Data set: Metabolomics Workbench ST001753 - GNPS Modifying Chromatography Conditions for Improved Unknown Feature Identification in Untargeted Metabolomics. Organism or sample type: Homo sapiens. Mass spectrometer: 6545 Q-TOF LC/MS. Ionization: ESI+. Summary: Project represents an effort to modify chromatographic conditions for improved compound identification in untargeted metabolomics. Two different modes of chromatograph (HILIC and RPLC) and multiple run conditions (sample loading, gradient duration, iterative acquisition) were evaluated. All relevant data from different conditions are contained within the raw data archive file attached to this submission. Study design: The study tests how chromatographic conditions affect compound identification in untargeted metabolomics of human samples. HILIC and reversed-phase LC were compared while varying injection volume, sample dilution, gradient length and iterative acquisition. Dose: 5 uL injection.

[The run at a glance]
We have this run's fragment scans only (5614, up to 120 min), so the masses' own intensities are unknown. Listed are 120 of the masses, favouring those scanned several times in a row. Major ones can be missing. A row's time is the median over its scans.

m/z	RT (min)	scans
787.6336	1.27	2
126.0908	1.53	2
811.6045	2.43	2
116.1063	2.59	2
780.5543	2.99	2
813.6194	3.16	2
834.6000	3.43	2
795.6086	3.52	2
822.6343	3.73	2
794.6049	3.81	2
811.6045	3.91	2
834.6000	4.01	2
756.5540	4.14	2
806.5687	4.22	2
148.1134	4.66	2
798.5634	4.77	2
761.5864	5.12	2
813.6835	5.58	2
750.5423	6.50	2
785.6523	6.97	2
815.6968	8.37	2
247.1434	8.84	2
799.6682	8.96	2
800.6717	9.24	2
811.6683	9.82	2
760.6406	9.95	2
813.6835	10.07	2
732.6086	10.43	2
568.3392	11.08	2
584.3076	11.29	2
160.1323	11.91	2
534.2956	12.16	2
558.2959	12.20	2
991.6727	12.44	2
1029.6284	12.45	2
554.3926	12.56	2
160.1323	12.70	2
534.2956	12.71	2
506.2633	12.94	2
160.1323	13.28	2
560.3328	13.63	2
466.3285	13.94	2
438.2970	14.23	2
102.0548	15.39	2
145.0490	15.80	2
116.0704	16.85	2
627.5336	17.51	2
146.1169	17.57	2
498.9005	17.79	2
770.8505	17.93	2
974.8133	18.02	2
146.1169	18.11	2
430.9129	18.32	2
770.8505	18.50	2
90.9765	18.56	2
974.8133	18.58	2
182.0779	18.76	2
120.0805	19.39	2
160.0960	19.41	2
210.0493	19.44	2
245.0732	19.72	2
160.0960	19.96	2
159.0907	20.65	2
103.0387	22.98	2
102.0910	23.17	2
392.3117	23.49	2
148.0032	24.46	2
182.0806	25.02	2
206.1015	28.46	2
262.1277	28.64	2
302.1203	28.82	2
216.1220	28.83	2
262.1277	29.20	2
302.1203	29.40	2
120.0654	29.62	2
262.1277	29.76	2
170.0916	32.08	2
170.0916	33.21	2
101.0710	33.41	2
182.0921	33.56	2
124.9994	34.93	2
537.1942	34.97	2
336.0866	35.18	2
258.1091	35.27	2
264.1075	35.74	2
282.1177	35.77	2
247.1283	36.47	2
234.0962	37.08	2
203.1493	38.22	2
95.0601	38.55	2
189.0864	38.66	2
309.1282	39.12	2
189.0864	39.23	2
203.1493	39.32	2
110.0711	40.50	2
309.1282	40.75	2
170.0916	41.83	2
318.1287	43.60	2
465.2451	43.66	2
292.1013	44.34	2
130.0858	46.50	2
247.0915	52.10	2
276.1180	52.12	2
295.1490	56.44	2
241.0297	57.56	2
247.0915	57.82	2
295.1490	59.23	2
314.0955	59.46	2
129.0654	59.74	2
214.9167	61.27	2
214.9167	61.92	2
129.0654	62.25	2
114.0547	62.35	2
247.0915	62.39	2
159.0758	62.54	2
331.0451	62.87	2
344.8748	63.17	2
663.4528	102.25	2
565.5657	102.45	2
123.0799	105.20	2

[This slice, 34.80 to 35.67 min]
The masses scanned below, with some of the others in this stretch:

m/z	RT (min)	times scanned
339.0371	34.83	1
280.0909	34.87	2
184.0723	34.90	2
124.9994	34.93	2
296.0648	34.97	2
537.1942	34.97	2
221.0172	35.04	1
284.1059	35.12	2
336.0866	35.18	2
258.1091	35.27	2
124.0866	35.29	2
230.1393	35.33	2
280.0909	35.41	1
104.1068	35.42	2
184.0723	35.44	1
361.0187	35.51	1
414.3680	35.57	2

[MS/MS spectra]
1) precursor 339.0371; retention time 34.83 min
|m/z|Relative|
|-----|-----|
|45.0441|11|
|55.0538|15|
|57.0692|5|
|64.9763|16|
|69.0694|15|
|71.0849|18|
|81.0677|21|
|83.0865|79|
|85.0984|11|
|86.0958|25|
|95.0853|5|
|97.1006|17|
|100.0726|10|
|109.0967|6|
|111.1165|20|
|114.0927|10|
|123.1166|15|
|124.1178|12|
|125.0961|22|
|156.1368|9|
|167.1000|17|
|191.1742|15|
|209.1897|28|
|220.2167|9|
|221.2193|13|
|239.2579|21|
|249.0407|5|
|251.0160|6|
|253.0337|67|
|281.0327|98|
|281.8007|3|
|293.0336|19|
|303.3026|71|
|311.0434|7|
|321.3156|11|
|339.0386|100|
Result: Mass differences fit CH2O2 to 293.0336. Fragments with one fitting formula: 111.1165 C8H15+, 97.1006 C7H13+, 86.0958 C5H12N+, 83.0865 C6H11+, 71.0849 C5H11+. Commonly read as 86.0958 (leucine or isoleucine immonium), though other structures fit. No formula scored well. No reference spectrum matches.

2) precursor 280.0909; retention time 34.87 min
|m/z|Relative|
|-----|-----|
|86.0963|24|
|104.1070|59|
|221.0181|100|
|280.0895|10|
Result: Peaks explained: 221.0181 C5H11NaO6P+, 104.1070 C5H14NO+, 86.0963 C5H12N+. Glycero-3-phosphocholine, C[N+](C)(C)CCOP(=O)([O-])OCC(O)CO; C8H20NO6P, [M+Na]+. No standard was run. (p = 0.98).
Candidates for C8H20NO6P [M+Na]+, with the chance of each:
- Glycero-3-phosphocholine, C[N+](C)(C)CCOP(=O)([O-])OCC(O)CO, p=98%
- something else, p=2%

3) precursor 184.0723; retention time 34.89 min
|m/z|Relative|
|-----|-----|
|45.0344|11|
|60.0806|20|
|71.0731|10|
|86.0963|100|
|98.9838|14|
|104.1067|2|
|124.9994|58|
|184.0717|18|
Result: Fragment formulas: 124.9994 C2H6O4P+, 86.0963 C5H12N+. Ion formula C5H15NO4P+; adduct and structure open. (p = 1.00)

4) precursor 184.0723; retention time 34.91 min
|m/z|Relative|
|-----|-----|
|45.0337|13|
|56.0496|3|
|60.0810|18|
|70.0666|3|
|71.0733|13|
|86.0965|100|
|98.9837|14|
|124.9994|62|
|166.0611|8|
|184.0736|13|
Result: Fragments: 124.9994 C2H6O4P+, 98.9837 H4O4P+, 86.0965 C5H12N+, 60.0810 C3H10N+, 45.0337 C2H5O+. Ion formula C5H15NO4P+; adduct and structure open. (p = 1.00)

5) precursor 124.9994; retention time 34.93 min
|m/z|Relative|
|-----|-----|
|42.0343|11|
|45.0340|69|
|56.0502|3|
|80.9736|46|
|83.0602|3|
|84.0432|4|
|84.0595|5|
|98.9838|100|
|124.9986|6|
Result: Assigned ions: 98.9838 H4O4P+, 80.9736 H2O3P+, 45.0340 C2H5O+. Ion formula C2H6O4P+; adduct and structure open. Possibly formed in the source. (p = 0.99)

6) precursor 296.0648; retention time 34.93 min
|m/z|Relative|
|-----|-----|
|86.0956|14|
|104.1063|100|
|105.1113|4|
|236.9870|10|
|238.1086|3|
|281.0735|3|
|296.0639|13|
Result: Assigned ions: 104.1063 C5H14NO+, 86.0956 C5H12N+. Glycero-3-phosphocholine, C[N+](C)(C)CCOP(=O)([O-])OCC(O)CO; C8H20NO6P, [M+K]+. No standard was run. (p = 0.95).
Candidates for C8H20NO6P [M+K]+, with the chance of each:
- Glycero-3-phosphocholine, C[N+](C)(C)CCOP(=O)([O-])OCC(O)CO, p=95%
- something else, p=5%

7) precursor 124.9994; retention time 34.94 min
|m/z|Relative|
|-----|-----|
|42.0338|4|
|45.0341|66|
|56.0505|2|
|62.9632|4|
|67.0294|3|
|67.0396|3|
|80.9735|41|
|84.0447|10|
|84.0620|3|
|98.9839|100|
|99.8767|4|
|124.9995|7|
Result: Fragments: 98.9839 H4O4P+, 45.0341 C2H5O+. Ion formula C2H6O4P+; adduct and structure open. Possibly formed in the source. (p = 0.99)

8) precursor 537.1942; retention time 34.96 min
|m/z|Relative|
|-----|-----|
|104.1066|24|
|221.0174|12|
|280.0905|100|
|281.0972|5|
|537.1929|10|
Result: Comes out with scan 6, and together they fit one molecule, C8H20NO6P, as [M+K]+ there and [2M+Na]+ here. So this ion is probably C16H40N2NaO12P2+.

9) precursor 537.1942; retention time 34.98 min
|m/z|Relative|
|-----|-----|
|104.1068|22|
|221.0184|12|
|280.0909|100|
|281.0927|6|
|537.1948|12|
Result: Elutes with scan 6, and the two masses fit one molecule, C8H20NO6P, as [M+K]+ there and [2M+Na]+ here. So this ion is probably C16H40N2NaO12P2+.

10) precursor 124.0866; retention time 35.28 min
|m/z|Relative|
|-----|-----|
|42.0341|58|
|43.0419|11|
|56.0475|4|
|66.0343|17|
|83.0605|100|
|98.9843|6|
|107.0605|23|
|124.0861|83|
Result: Peaks explained: 107.0605 C6H7N2+, 83.0605 C4H7N2+, 66.0343 C4H4N+, 42.0341 C2H4N+. Ion formula C6H10N3+; adduct and structure open. Possibly formed in the source. (p = 1.00)

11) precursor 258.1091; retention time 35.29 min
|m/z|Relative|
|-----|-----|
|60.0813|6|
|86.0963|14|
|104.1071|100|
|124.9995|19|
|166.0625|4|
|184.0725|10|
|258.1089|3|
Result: Fragments: 124.9995 C2H6O4P+, 104.1071 C5H14NO+, 86.0963 C5H12N+. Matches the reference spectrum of Glycero-3-phosphocholine. Formula C8H20NO6P, ion [M+H]+, structure C[N+](C)(C)CCOP(=O)([O-])OCC(O)CO.

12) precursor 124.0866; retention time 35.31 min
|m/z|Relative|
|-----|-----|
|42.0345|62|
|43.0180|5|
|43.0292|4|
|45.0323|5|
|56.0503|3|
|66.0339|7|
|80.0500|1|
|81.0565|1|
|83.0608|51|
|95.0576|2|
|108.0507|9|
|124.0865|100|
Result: Fragments: 83.0608 C4H7N2+, 66.0339 C4H4N+, 56.0503 C3H6N+, 42.0345 C2H4N+. Ion formula C6H10N3+; adduct and structure open. Possibly formed in the source. (p = 0.98)

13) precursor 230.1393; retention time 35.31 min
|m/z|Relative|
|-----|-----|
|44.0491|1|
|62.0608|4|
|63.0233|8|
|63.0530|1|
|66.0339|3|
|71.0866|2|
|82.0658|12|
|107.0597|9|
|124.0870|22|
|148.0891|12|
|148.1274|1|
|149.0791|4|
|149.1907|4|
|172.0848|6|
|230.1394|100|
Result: Assigned product ions: 124.0870 C6H10N3+, 107.0597 C6H7N2+, 82.0658 C5H8N+, 71.0866 C5H11+, 66.0339 C4H4N+, 63.0233 C5H3+. Ion formula C12H16N5+; adduct and structure open. (p = 0.94)

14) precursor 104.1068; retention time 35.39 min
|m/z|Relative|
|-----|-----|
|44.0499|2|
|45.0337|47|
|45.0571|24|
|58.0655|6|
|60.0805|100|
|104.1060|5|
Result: Neutral losses: C3H9N (trimethylamine) to 45.0337. Diagnostic: 60.0805 protonated trimethylamine, 58.0655 dimethyliminium. [M]+, C5H14NO, C[N+](C)(C)CCO, Choline [level 2]

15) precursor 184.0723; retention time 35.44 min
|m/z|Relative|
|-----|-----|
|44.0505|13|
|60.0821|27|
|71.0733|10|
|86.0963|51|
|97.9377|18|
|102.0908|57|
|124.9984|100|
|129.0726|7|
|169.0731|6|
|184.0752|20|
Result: Fragment formulas: 124.9984 C2H6O4P+, 102.0908 C5H12NO+, 86.0963 C5H12N+, 44.0505 C2H6N+. Ion formula C5H15NO4P+; adduct and structure open. (p = 0.99) Class: Organic phosphoric acids and derivatives.

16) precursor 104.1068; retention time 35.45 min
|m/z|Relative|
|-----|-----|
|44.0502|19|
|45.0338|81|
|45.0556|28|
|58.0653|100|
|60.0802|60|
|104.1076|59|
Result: Losses: C3H9N (trimethylamine) to 45.0338. Diagnostic: 60.0802 protonated trimethylamine, 58.0653 dimethyliminium. [M]+ of Choline (C5H14NO); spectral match. C[N+](C)(C)CCO

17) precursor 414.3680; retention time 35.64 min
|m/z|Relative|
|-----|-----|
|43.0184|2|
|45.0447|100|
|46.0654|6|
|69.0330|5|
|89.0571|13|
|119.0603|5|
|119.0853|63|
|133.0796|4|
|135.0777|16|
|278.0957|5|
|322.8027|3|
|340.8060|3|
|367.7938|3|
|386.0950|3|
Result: Ranked ion formulas (unconfirmed): C23H48N3O3+, score 0.63. The first would be C23H47N3O3 as [M+H]+. Under C23H48N3O3+: assigned product ions: 119.0853 C9H11+, 119.0603 C7H7N2+, 69.0330 C4H5O+, 46.0654 C2H8N+. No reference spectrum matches.

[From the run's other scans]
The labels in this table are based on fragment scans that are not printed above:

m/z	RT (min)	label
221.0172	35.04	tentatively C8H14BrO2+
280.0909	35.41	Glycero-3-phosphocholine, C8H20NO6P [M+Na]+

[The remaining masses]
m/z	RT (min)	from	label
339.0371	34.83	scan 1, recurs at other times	not assigned (perhaps background, or a peak's tail)
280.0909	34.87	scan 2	Glycero-3-phosphocholine, C8H20NO6P [M+Na]+
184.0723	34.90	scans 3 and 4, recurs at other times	C5H15NO4P+ (perhaps background, or a peak's tail)
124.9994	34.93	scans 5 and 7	C2H6O4P+
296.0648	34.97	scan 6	Glycero-3-phosphocholine, C8H20NO6P [M+K]+
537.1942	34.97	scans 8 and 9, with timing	probably [2M+Na]+ of the molecule that gives 296.0648 (Glycero-3-phosphocholine)
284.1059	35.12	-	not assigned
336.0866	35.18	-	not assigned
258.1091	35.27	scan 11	putatively Glycero-3-phosphocholine, C8H20NO6P [M+H]+
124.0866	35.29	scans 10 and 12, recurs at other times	C6H10N3+ (perhaps background, or a peak's tail)
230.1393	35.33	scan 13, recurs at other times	C12H16N5+ (perhaps background, or a peak's tail)
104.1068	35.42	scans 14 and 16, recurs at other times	putatively Choline, C5H14NO [M]+ (perhaps background, or a peak's tail)
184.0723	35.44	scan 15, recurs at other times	C5H15NO4P+ (perhaps background, or a peak's tail)
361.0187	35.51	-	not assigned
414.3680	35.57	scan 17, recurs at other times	not assigned (perhaps background, or a peak's tail)

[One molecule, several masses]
- At 34.97 min, 2 masses probably come from one molecule, Glycero-3-phosphocholine (C8H20NO6P): 296.0648 [M+K]+ and 537.1942 [2M+Na]+.